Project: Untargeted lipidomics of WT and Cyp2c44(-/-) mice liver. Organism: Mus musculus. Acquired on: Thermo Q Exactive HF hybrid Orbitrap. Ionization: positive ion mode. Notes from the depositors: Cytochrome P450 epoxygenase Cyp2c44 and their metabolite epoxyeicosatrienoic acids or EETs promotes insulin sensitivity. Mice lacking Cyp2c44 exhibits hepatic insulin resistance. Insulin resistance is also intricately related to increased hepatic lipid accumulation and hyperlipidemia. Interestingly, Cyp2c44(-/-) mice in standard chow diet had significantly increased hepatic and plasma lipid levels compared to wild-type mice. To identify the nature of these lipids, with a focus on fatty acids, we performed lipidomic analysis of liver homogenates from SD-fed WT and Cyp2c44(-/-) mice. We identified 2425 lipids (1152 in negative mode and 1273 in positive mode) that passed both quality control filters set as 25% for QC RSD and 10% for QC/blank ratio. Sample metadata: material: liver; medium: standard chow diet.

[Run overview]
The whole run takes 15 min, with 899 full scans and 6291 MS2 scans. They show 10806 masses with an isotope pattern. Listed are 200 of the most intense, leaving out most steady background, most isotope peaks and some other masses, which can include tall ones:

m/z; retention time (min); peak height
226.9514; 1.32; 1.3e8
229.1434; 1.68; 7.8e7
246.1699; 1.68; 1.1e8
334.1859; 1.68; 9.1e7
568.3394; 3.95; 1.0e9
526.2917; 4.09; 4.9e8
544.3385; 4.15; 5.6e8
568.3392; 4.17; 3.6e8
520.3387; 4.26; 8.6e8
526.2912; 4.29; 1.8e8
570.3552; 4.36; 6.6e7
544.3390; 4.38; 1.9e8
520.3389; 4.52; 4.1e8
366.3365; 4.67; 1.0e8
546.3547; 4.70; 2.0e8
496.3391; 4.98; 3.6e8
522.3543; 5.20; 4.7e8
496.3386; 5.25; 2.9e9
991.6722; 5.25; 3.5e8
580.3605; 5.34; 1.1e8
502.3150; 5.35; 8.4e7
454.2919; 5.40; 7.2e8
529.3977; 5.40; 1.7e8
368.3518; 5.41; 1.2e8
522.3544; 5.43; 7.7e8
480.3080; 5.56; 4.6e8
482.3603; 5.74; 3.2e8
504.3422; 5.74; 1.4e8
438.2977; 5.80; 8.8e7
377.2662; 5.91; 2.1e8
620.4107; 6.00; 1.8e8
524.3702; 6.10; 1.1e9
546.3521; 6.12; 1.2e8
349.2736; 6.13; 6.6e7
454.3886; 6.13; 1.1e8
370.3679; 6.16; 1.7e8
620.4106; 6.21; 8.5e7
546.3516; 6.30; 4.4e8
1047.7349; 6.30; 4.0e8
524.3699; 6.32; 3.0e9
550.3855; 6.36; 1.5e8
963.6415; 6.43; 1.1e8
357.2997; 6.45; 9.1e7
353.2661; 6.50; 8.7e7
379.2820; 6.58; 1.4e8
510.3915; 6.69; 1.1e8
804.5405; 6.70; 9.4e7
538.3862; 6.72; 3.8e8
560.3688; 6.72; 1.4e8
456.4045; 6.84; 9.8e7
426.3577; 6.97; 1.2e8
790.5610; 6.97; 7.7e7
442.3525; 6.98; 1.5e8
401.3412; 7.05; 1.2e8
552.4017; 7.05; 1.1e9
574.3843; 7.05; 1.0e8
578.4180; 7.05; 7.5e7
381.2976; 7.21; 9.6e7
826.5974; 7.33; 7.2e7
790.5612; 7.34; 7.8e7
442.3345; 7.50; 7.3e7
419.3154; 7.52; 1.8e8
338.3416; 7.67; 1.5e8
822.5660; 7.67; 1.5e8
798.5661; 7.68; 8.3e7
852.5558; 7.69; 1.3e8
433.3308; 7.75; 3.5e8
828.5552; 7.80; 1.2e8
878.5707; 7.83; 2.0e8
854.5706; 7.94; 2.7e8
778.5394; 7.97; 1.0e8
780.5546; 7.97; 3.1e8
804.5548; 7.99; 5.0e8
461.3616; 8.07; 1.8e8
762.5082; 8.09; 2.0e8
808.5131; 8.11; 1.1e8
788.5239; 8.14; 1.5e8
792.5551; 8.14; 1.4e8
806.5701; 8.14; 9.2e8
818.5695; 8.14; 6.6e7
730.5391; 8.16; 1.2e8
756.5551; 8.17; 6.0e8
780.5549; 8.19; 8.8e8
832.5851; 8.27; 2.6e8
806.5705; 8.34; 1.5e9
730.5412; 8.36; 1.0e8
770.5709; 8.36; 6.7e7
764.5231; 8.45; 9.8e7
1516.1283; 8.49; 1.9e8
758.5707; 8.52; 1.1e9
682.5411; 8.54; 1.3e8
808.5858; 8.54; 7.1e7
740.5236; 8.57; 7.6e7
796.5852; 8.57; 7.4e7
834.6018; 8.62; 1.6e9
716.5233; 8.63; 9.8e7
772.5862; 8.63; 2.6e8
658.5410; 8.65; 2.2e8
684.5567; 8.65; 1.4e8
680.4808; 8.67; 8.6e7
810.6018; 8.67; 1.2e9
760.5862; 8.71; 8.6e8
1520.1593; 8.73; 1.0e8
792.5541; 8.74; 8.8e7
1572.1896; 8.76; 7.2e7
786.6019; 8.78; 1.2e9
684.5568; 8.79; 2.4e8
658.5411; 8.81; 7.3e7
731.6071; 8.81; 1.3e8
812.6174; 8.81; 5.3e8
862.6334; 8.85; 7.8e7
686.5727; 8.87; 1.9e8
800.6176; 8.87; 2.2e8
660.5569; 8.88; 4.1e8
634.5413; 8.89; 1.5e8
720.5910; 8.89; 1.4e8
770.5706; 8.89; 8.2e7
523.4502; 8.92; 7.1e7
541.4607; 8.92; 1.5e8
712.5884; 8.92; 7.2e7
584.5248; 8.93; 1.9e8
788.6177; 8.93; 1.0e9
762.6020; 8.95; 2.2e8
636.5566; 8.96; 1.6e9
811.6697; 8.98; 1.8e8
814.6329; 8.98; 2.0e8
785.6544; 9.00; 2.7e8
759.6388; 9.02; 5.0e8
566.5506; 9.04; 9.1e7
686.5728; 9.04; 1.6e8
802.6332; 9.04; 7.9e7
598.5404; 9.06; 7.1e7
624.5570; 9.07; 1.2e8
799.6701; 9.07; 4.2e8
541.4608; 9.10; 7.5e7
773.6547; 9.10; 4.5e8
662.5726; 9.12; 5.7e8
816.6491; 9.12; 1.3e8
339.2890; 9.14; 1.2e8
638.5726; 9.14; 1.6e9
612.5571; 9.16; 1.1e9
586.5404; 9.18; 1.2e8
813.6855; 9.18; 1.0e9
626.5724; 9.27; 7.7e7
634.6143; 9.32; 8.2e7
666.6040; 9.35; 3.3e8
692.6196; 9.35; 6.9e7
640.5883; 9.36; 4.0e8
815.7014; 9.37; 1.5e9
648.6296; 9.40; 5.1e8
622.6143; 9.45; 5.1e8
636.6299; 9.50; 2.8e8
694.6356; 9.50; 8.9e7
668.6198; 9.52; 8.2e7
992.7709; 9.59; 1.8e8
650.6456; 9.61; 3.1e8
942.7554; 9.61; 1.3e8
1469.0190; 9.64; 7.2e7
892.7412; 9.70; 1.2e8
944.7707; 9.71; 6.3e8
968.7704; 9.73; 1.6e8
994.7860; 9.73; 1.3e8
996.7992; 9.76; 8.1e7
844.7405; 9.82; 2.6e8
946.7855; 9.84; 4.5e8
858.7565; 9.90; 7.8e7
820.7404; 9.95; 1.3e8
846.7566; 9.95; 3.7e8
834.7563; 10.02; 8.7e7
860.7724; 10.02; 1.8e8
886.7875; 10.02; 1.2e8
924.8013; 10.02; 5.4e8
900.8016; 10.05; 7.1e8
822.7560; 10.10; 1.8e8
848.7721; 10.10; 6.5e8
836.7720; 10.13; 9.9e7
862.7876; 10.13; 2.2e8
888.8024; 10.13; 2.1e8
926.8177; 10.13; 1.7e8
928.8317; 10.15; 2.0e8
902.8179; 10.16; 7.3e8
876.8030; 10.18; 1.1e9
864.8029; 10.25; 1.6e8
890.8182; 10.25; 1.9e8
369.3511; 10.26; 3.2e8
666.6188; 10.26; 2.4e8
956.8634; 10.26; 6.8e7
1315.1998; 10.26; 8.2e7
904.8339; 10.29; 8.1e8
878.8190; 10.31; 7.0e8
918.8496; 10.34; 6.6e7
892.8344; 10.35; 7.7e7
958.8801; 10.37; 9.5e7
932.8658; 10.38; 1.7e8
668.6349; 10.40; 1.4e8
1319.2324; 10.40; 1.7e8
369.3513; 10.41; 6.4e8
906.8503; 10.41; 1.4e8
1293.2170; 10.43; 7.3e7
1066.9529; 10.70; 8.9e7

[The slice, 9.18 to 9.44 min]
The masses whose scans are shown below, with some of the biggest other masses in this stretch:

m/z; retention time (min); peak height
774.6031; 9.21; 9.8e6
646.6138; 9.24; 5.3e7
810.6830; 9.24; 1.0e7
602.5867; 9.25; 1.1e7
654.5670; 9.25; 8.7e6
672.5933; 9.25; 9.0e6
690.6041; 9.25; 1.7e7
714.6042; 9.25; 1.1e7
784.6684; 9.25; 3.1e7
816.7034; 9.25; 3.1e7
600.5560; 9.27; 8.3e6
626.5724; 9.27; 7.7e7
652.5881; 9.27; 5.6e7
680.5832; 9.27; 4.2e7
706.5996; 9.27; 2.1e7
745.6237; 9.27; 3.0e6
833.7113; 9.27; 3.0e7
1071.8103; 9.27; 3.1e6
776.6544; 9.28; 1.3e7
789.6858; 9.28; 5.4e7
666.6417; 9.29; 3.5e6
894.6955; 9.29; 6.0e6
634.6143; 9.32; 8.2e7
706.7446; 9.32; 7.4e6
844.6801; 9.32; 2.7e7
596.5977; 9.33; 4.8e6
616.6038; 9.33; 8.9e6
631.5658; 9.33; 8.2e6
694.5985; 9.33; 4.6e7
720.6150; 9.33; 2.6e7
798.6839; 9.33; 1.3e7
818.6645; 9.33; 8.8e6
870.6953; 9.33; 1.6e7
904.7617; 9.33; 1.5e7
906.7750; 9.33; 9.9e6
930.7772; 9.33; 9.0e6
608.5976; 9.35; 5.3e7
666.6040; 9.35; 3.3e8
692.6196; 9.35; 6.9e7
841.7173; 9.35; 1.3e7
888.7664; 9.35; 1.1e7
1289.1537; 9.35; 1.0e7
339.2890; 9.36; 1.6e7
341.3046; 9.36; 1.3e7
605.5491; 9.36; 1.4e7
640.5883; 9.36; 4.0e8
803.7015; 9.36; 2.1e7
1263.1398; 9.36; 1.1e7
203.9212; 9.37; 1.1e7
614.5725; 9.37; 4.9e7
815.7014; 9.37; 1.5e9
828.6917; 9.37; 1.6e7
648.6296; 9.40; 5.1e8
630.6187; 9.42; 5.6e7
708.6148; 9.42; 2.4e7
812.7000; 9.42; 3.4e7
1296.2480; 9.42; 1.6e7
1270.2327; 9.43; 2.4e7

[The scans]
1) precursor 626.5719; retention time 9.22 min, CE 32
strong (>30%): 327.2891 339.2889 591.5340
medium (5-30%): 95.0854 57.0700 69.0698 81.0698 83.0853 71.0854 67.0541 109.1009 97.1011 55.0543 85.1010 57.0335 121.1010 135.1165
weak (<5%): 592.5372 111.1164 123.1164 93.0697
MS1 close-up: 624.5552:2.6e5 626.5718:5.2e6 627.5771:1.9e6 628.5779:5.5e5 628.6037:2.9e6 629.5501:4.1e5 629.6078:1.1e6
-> Fragments are those of a diacylglycerol. Mass fits DG 17:0_18:1, C38H72O5, as [M+NH4]+.
Peaks: 55.0543 C4H7+; 57.0335 C3H5O+; 57.0700 C4H9+; 67.0541 C5H7+; 69.0698 C5H9+; 71.0854 C5H11+; 81.0698 C6H9+; 83.0853 C6H11+; 85.1010 C6H13+; 93.0697 C7H9+; 95.0854 C7H11+; 97.1011 C7H13+; 109.1009 C8H13+; 111.1164 C8H15+; 135.1165 C10H15+; 327.2891 C20H39O3+; 339.2889 C21H39O3+; 591.5340 C38H71O4+

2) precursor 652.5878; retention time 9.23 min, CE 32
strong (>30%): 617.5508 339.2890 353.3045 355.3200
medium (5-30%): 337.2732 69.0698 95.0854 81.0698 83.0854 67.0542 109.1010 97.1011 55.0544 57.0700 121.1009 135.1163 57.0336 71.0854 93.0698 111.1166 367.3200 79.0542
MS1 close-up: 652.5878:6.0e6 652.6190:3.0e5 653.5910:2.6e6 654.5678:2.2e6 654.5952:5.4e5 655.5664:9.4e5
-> Fragments are those of a diacylglycerol. Mass fits DG 37:2, C40H74O5, as [M+NH4]+.
Peaks: 55.0544 C4H7+; 57.0336 C3H5O+; 57.0700 C4H9+; 67.0542 C5H7+; 69.0698 C5H9+; 71.0854 C5H11+; 79.0542 C6H7+; 81.0698 C6H9+; 83.0854 C6H11+; 93.0698 C7H9+; 95.0854 C7H11+; 97.1011 C7H13+; 109.1010 C8H13+; 111.1166 C8H15+; 135.1163 C10H15+; 337.2732 C21H37O3+; 339.2890 C21H39O3+; 353.3045 C22H41O3+; 355.3200 C22H43O3+; 367.3200 C23H43O3+; 617.5508 C40H73O4+

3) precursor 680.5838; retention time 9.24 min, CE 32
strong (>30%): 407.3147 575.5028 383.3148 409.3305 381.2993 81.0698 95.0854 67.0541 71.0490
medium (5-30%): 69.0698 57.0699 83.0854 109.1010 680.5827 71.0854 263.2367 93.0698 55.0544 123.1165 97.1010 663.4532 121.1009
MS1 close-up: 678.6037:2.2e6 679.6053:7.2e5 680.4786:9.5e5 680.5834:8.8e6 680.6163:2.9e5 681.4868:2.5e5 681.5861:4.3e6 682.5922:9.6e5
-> Level 3: TG 38:2 | C41H74O6 | [M+NH4]+.
Peaks: 55.0544 C4H7+; 57.0699 C4H9+; 67.0541 C5H7+; 69.0698 C5H9+; 71.0490 C4H7O+; 71.0854 C5H11+; 81.0698 C6H9+; 83.0854 C6H11+; 93.0698 C7H9+; 95.0854 C7H11+; 97.1010 C7H13+; 109.1010 C8H13+; 263.2367 C18H31O+; 381.2993 C23H41O4+; 383.3148 C23H43O4+; 407.3147 C25H43O4+; 409.3305 C25H45O4+; 575.5028 C37H67O4+; 680.5827 precursor

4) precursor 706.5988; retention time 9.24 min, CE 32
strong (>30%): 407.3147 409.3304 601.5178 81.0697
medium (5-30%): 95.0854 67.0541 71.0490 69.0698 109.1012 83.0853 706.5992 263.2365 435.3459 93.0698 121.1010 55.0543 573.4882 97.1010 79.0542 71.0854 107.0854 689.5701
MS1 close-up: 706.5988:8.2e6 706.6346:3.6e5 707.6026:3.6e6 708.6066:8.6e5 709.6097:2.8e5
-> Lipid: TG 40:3 (C43H76O6, [M+NH4]+). Only the total of carbons and double bonds is known.
Peaks: 55.0543 C4H7+; 67.0541 C5H7+; 69.0698 C5H9+; 71.0490 C4H7O+; 71.0854 C5H11+; 79.0542 C6H7+; 81.0697 C6H9+; 83.0853 C6H11+; 93.0698 C7H9+; 95.0854 C7H11+; 97.1010 C7H13+; 107.0854 C8H11+; 109.1012 C8H13+; 263.2365 C18H31O+; 407.3147 C25H43O4+; 409.3304 C25H45O4+; 435.3459 C27H47O4+; 573.4882 C37H65O4+; 601.5178 C39H69O4+; 689.5701 C43H77O6+; 706.5992 precursor

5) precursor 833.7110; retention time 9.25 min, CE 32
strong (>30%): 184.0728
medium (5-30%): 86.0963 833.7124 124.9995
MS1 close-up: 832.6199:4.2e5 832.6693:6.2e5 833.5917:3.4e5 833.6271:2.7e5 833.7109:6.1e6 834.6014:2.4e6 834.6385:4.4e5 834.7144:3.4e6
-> Likely formula C47H97N2O7P ([M+H]+, ion C47H98N2O7P+).
Peaks: 86.0963 C5H12N+; 124.9995 C2H6O4P+; 184.0728 C5H15NO4P+; 833.7124 precursor

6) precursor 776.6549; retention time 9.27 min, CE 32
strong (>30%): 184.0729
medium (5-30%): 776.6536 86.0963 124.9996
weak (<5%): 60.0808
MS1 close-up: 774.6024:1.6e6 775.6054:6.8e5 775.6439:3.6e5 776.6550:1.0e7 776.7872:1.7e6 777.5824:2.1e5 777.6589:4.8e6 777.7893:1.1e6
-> ether phosphatidylcholine; PC O-36:0; C44H90NO7P; [M+H]+.
Peaks: 60.0808 C3H10N+; 86.0963 C5H12N+; 124.9996 C2H6O4P+; 184.0729 C5H15NO4P+; 776.6536 precursor

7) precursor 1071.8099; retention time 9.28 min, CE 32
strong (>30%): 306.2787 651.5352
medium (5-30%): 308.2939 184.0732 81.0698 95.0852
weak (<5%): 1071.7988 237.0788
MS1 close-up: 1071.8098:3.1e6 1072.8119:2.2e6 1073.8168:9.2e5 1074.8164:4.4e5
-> Tentative composition C63H112N2O9P+.
Peaks: 81.0698 C6H9+; 95.0852 C7H11+; 184.0732 C5H15NO4P+; 306.2787 C20H36NO+; 308.2939 C20H38NO+; 1071.7988 precursor

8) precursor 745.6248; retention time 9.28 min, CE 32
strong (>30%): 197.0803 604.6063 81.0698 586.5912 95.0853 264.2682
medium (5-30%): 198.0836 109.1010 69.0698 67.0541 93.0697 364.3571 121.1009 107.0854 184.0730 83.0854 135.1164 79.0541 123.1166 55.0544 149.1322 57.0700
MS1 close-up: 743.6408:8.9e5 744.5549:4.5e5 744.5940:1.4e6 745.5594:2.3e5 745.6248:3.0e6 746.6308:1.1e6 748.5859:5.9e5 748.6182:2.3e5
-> Ion formula C42H86N2O6P+; adduct and structure open. This scan alone may not settle the call.
Peaks: 55.0544 C4H7+; 57.0700 C4H9+; 67.0541 C5H7+; 69.0698 C5H9+; 79.0541 C6H7+; 81.0698 C6H9+; 83.0854 C6H11+; 93.0697 C7H9+; 95.0853 C7H11+; 107.0854 C8H11+; 109.1010 C8H13+; 135.1164 C10H15+; 149.1322 C11H17+; 184.0730 C5H15NO4P+; 264.2682 C18H34N+; 364.3571 C24H46NO+; 586.5912 C40H76NO+

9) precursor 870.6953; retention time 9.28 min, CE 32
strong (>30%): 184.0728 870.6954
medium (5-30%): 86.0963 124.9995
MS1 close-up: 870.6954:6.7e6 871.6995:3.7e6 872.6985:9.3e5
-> phosphatidylcholine; PC 42:2; C50H96NO8P; [M+H]+.
Peaks: 86.0963 C5H12N+; 124.9995 C2H6O4P+; 184.0728 C5H15NO4P+; 870.6954 precursor

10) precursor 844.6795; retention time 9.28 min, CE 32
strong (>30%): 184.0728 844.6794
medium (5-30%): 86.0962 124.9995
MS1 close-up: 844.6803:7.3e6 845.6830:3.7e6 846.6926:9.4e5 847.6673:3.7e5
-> Fragments are those of a phosphatidylcholine. Mass fits PC 40:1, C48H94NO8P, as [M+H]+.
Peaks: 86.0962 C5H12N+; 124.9995 C2H6O4P+; 184.0728 C5H15NO4P+; 844.6794 precursor

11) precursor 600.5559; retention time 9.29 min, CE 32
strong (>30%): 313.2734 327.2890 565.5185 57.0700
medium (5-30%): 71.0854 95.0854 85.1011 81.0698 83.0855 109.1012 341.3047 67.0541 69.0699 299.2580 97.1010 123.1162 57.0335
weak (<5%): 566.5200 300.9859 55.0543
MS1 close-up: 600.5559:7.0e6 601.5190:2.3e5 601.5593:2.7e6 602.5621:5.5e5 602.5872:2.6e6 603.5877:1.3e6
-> The fragments point to diacylglycerol: DG 16:0_17:0, C36H70O5, [M+NH4]+.
Peaks: 55.0543 C4H7+; 57.0335 C3H5O+; 57.0700 C4H9+; 67.0541 C5H7+; 69.0699 C5H9+; 71.0854 C5H11+; 81.0698 C6H9+; 83.0855 C6H11+; 85.1011 C6H13+; 95.0854 C7H11+; 97.1010 C7H13+; 109.1012 C8H13+; 299.2580 C18H35O3+; 313.2734 C19H37O3+; 327.2890 C20H39O3+; 341.3047 C21H41O3+; 565.5185 C36H69O4+

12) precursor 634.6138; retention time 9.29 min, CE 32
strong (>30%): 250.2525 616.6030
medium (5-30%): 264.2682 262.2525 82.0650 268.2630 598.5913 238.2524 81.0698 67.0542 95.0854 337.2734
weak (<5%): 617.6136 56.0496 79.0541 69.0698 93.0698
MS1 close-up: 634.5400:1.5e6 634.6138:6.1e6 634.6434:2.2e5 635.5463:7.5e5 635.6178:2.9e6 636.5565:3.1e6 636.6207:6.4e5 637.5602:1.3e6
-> Likely formula C41H79NO3 ([M+H]+, ion C41H80NO3+).
Peaks: 56.0496 C3H6N+; 67.0542 C5H7+; 69.0698 C5H9+; 79.0541 C6H7+; 81.0698 C6H9+; 82.0650 C5H8N+; 93.0698 C7H9+; 95.0854 C7H11+; 238.2524 C16H32N+; 250.2525 C17H32N+; 262.2525 C18H32N+; 264.2682 C18H34N+; 268.2630 C17H34NO+; 337.2734 C21H37O3+; 598.5913 C41H76NO+; 616.6030 C41H78NO2+

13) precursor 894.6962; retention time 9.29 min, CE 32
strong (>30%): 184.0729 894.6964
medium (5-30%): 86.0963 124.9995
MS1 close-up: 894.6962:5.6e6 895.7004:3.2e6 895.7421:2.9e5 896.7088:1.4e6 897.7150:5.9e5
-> Fragments are those of a phosphatidylcholine. Mass fits PC 44:4, C52H96NO8P, as [M+H]+.
Peaks: 86.0963 C5H12N+; 124.9995 C2H6O4P+; 184.0729 C5H15NO4P+; 894.6964 precursor

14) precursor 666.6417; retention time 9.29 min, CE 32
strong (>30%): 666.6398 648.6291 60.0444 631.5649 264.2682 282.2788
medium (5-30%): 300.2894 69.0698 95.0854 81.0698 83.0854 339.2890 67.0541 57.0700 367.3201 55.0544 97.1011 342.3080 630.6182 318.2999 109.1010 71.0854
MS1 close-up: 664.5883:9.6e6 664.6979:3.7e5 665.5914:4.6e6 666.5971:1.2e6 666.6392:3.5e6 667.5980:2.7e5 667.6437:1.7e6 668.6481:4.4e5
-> A weak lead: Cer 42:1;O3, C42H83NO4, [M+H]+.
Peaks: 55.0544 C4H7+; 57.0700 C4H9+; 60.0444 C2H6NO+; 67.0541 C5H7+; 69.0698 C5H9+; 71.0854 C5H11+; 81.0698 C6H9+; 83.0854 C6H11+; 95.0854 C7H11+; 97.1011 C7H13+; 109.1010 C8H13+; 264.2682 C18H34N+; 282.2788 C18H36NO+; 300.2894 C18H38NO2+; 318.2999 C18H40NO3+; 339.2890 C21H39O3+; 367.3201 C23H43O3+; 630.6182 C42H80NO2+; 648.6291 C42H82NO3+; 666.6398 precursor

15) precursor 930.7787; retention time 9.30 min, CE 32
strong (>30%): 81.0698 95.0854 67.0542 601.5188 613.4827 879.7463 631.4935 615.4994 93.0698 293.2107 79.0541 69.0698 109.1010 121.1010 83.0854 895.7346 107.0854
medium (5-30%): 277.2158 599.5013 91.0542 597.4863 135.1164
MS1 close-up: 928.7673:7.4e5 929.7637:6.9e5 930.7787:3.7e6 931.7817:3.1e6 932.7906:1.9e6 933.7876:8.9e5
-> Tentative composition C57H104NO8+.
Peaks: 67.0542 C5H7+; 69.0698 C5H9+; 79.0541 C6H7+; 81.0698 C6H9+; 83.0854 C6H11+; 91.0542 C7H7+; 93.0698 C7H9+; 95.0854 C7H11+; 107.0854 C8H11+; 109.1010 C8H13+; 135.1164 C10H15+; 277.2158 C18H29O2+; 293.2107 C18H29O3+; 597.4863 C39H65O4+; 599.5013 C39H67O4+; 601.5188 C39H69O4+; 613.4827 C39H65O5+; 615.4994 C39H67O5+; 631.4935 C39H67O6+; 895.7346 C57H99O7+

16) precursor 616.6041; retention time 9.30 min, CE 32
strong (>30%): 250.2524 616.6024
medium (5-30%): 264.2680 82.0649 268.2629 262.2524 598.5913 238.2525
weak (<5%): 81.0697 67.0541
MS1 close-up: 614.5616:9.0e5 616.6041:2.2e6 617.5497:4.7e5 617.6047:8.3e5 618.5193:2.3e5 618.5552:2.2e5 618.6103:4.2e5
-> Elutes with scan 12, and the two masses fit one molecule, C41H79NO3, as [M+H]+ there and [M+H-H2O]+ here. The ion is then C41H78NO2+.
Peaks: 67.0541 C5H7+; 81.0697 C6H9+; 82.0649 C5H8N+; 238.2525 C16H32N+; 250.2524 C17H32N+; 262.2524 C18H32N+; 264.2680 C18H34N+; 268.2629 C17H34NO+; 598.5913 C41H76NO+; 616.6024 precursor

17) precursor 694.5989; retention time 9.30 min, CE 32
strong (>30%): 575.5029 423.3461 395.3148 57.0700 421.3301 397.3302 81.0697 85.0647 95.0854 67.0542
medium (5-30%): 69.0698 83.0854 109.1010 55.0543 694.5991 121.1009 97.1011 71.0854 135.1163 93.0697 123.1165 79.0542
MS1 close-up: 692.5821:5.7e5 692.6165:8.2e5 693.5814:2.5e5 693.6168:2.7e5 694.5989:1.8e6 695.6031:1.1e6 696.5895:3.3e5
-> Lipid: TG 39:2 (C42H76O6, [M+NH4]+). Only the total of carbons and double bonds is known.
Peaks: 55.0543 C4H7+; 57.0700 C4H9+; 67.0542 C5H7+; 69.0698 C5H9+; 71.0854 C5H11+; 79.0542 C6H7+; 81.0697 C6H9+; 83.0854 C6H11+; 85.0647 C5H9O+; 93.0697 C7H9+; 95.0854 C7H11+; 97.1011 C7H13+; 109.1010 C8H13+; 135.1163 C10H15+; 395.3148 C24H43O4+; 397.3302 C24H45O4+; 421.3301 C26H45O4+; 423.3461 C26H47O4+; 575.5029 C37H67O4+; 694.5991 precursor

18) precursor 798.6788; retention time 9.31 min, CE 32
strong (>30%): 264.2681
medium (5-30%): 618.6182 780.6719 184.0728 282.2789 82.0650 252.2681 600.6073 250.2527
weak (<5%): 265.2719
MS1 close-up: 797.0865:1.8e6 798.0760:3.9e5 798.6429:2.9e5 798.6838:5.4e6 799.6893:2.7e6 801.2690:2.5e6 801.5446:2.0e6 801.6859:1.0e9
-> hexosylceramide; HexCer 18:1;O2/23:0; C47H91NO8; [M+H]+. Double-bond positions are not determined.
Peaks: 82.0650 C5H8N+; 250.2527 C17H32N+; 252.2681 C17H34N+; 264.2681 C18H34N+; 282.2789 C18H36NO+; 600.6073 C41H78NO+; 618.6182 C41H80NO2+; 780.6719 C47H90NO7+

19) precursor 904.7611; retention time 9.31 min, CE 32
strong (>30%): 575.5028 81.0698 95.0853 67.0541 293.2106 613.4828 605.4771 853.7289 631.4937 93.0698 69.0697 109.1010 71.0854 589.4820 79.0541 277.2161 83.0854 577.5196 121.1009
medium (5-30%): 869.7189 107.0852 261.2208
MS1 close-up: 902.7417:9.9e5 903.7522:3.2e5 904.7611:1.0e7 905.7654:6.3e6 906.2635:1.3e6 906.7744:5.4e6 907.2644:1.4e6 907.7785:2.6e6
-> Tentative composition C55H102NO8+.
Peaks: 67.0541 C5H7+; 69.0697 C5H9+; 71.0854 C5H11+; 79.0541 C6H7+; 81.0698 C6H9+; 83.0854 C6H11+; 93.0698 C7H9+; 95.0853 C7H11+; 107.0852 C8H11+; 109.1010 C8H13+; 261.2208 C18H29O+; 277.2161 C18H29O2+; 293.2106 C18H29O3+; 575.5028 C37H67O4+; 577.5196 C37H69O4+; 589.4820 C37H65O5+; 605.4771 C37H65O6+; 631.4937 C39H67O6+; 869.7189 C55H97O7+

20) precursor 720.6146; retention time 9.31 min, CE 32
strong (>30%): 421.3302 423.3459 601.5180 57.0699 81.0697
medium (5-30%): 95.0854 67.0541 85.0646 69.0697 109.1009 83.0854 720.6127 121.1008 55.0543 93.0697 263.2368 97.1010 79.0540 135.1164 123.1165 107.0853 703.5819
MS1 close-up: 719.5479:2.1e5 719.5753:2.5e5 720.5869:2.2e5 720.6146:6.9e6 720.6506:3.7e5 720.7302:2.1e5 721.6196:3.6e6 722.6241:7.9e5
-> Tentative composition C44H82NO6+.
Peaks: 55.0543 C4H7+; 57.0699 C4H9+; 67.0541 C5H7+; 69.0697 C5H9+; 79.0540 C6H7+; 81.0697 C6H9+; 83.0854 C6H11+; 85.0646 C5H9O+; 93.0697 C7H9+; 95.0854 C7H11+; 97.1010 C7H13+; 107.0853 C8H11+; 109.1009 C8H13+; 135.1164 C10H15+; 263.2368 C18H31O+; 421.3302 C26H45O4+; 423.3459 C26H47O4+; 601.5180 C39H69O4+; 703.5819 C44H79O6+; 720.6127 precursor

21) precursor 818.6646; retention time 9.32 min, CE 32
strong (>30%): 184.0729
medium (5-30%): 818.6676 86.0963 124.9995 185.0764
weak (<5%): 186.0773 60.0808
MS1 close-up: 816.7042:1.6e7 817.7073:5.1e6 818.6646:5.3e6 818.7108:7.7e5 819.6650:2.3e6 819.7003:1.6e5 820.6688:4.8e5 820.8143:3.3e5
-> phosphatidylcholine; PC 38:0; C46H92NO8P; [M+H]+.
Peaks: 60.0808 C3H10N+; 86.0963 C5H12N+; 124.9995 C2H6O4P+; 184.0729 C5H15NO4P+; 818.6676 precursor

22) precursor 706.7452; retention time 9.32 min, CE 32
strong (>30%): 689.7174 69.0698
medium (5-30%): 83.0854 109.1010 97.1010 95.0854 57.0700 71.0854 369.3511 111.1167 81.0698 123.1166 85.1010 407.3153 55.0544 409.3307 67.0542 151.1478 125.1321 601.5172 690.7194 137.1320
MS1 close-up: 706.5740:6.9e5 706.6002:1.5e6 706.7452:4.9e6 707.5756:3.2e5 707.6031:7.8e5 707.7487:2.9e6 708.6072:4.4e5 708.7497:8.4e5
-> Neutral losses: NH3 to 689.7174. Low-mass fragments fit 151.1478 C11H19+, 137.1320 C10H17+, 125.1321 C9H17+, 111.1167 C8H15+, 109.1010 C8H13+, 97.1010 C7H13+, 95.0854 C7H11+, 85.1010 C6H13+, 83.0854 C6H11+, 81.0698 C6H9+, 71.0854 C5H11+, 69.0698 C5H9+, 67.0542 C5H7+, 57.0700 C4H9+, 55.0544 C4H7+.

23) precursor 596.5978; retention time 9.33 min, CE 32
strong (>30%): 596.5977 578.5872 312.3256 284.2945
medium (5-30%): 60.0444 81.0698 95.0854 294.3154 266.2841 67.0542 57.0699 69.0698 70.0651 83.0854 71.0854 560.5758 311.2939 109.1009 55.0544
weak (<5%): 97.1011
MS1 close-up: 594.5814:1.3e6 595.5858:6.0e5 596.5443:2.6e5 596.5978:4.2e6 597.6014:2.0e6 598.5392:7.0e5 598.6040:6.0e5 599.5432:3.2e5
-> Likely formula C38H77NO3 ([M+H]+, ion C38H78NO3+). Likely class: Sphingolipids.
Peaks: 55.0544 C4H7+; 57.0699 C4H9+; 60.0444 C2H6NO+; 67.0542 C5H7+; 69.0698 C5H9+; 70.0651 C4H8N+; 71.0854 C5H11+; 81.0698 C6H9+; 83.0854 C6H11+; 95.0854 C7H11+; 97.1011 C7H13+; 109.1009 C8H13+; 266.2841 C18H36N+; 284.2945 C18H38NO+; 294.3154 C20H40N+; 311.2939 C20H39O2+; 312.3256 C20H42NO+; 560.5758 C38H74NO+; 578.5872 C38H76NO2+; 596.5977 precursor

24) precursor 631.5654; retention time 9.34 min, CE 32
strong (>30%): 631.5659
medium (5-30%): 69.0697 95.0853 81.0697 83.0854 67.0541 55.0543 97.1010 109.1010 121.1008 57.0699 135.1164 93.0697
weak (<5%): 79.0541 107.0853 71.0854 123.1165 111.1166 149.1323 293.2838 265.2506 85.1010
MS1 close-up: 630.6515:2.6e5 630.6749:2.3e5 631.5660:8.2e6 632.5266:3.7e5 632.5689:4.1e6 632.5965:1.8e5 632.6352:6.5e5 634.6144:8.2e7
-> Tentative composition C41H75O4+.
Peaks: 55.0543 C4H7+; 57.0699 C4H9+; 67.0541 C5H7+; 69.0697 C5H9+; 71.0854 C5H11+; 79.0541 C6H7+; 81.0697 C6H9+; 83.0854 C6H11+; 85.1010 C6H13+; 93.0697 C7H9+; 95.0853 C7H11+; 97.1010 C7H13+; 107.0853 C8H11+; 109.1010 C8H13+; 111.1166 C8H15+; 135.1164 C10H15+; 149.1323 C11H17+; 265.2506 C18H33O+; 293.2838 C20H37O+; 631.5659 precursor

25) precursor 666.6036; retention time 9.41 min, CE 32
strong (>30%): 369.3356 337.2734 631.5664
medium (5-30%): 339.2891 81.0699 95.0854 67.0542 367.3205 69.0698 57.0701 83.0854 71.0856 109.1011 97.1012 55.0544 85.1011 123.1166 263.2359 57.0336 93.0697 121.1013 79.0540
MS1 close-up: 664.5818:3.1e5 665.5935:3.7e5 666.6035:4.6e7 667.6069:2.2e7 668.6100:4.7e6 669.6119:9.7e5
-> Level 3: DG 18:2_20:0 | C41H76O5 | [M+NH4]+.
Peaks: 55.0544 C4H7+; 57.0336 C3H5O+; 57.0701 C4H9+; 67.0542 C5H7+; 69.0698 C5H9+; 71.0856 C5H11+; 79.0540 C6H7+; 81.0699 C6H9+; 83.0854 C6H11+; 85.1011 C6H13+; 93.0697 C7H9+; 95.0854 C7H11+; 97.1012 C7H13+; 109.1011 C8H13+; 263.2359 C18H31O+; 337.2734 C21H37O3+; 339.2891 C21H39O3+; 367.3205 C23H43O3+; 369.3356 C23H45O3+; 631.5664 C41H75O4+

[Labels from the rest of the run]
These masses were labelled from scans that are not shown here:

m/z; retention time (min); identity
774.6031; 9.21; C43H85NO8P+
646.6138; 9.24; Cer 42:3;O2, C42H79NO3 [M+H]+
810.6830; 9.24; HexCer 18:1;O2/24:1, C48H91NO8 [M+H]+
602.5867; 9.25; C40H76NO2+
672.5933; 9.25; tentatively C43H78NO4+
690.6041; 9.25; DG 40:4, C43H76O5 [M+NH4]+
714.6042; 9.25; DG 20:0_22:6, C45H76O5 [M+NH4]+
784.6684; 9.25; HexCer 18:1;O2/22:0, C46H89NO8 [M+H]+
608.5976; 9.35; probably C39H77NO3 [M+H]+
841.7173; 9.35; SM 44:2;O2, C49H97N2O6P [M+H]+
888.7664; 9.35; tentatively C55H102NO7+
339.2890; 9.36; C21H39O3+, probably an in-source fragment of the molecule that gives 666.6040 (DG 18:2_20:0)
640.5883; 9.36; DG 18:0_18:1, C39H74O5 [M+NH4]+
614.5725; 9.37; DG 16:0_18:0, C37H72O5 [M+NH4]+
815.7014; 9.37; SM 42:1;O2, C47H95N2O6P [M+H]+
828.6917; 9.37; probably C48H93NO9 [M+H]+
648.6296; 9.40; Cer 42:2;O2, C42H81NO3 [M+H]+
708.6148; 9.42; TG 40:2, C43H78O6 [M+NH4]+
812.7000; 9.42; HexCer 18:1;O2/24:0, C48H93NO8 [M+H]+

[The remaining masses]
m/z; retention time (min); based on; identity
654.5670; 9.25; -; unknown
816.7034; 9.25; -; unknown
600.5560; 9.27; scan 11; DG 16:0_17:0, C36H70O5 [M+NH4]+
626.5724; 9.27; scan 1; DG 17:0_18:1, C38H72O5 [M+NH4]+
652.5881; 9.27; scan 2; DG 37:2, C40H74O5 [M+NH4]+
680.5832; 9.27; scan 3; TG 38:2, C41H74O6 [M+NH4]+
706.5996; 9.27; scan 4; TG 40:3, C43H76O6 [M+NH4]+
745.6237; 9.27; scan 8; probably C42H86N2O6P+
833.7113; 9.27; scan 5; probably C47H97N2O7P [M+H]+
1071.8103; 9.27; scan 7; tentatively C63H112N2O9P+
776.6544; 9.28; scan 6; PC O-36:0, C44H90NO7P [M+H]+
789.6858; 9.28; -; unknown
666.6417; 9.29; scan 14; tentatively Cer 42:1;O3, C42H83NO4 [M+H]+
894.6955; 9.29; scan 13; PC 44:4, C52H96NO8P [M+H]+
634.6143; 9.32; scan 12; probably C41H79NO3 [M+H]+
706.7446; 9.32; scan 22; unknown
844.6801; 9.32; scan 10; PC 40:1, C48H94NO8P [M+H]+
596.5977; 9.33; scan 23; probably C38H77NO3 [M+H]+
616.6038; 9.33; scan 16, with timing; probably [M+H-H2O]+ of the molecule that gives 634.6143 (C41H79NO3)
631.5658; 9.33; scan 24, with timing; probably [M+H-H2O]+ of the molecule that gives 666.6040 (DG 18:2_20:0)
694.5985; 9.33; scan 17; TG 39:2, C42H76O6 [M+NH4]+
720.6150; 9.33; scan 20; tentatively C44H82NO6+
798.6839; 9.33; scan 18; HexCer 18:1;O2/23:0, C47H91NO8 [M+H]+
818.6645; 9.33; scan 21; PC 38:0, C46H92NO8P [M+H]+
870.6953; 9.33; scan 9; PC 42:2, C50H96NO8P [M+H]+
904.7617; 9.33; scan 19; tentatively C55H102NO8+
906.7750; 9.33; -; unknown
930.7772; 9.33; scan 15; tentatively C57H104NO8+
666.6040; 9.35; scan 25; DG 18:2_20:0, C41H76O5 [M+NH4]+
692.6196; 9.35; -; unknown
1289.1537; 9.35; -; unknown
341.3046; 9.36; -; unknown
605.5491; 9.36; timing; probably [M+H-H2O]+ of the molecule that gives 640.5883 (DG 18:0_18:1)
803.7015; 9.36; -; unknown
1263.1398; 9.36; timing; probably [2M+NH4]+ of the molecule that gives 640.5883 (DG 18:0_18:1)
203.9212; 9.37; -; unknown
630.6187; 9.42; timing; probably [M+H-H2O]+ of the molecule that gives 648.6296 (Cer 42:2;O2)
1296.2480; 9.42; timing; probably [2M+H]+ of the molecule that gives 648.6296 (Cer 42:2;O2)
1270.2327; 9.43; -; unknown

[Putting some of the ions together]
- At 9.32 min, 2 masses probably come from one molecule, C41H79NO3: 634.6143 [M+H]+ and 616.6038 [M+H-H2O]+.
- At 9.35 min, 3 masses probably come from one molecule, DG 18:2_20:0 (C41H76O5): 666.6040 [M+NH4]+, 631.5658 [M+H-H2O]+ and 339.2890 fragment.
- At 9.36 min, 3 masses probably come from one molecule, DG 18:0_18:1 (C39H74O5): 640.5883 [M+NH4]+, 605.5491 [M+H-H2O]+ and 1263.1398 [2M+NH4]+.
- At 9.40 min, 3 masses probably come from one molecule, Cer 42:2;O2 (C42H81NO3): 648.6296 [M+H]+, 630.6187 [M+H-H2O]+ and 1296.2480 [2M+H]+.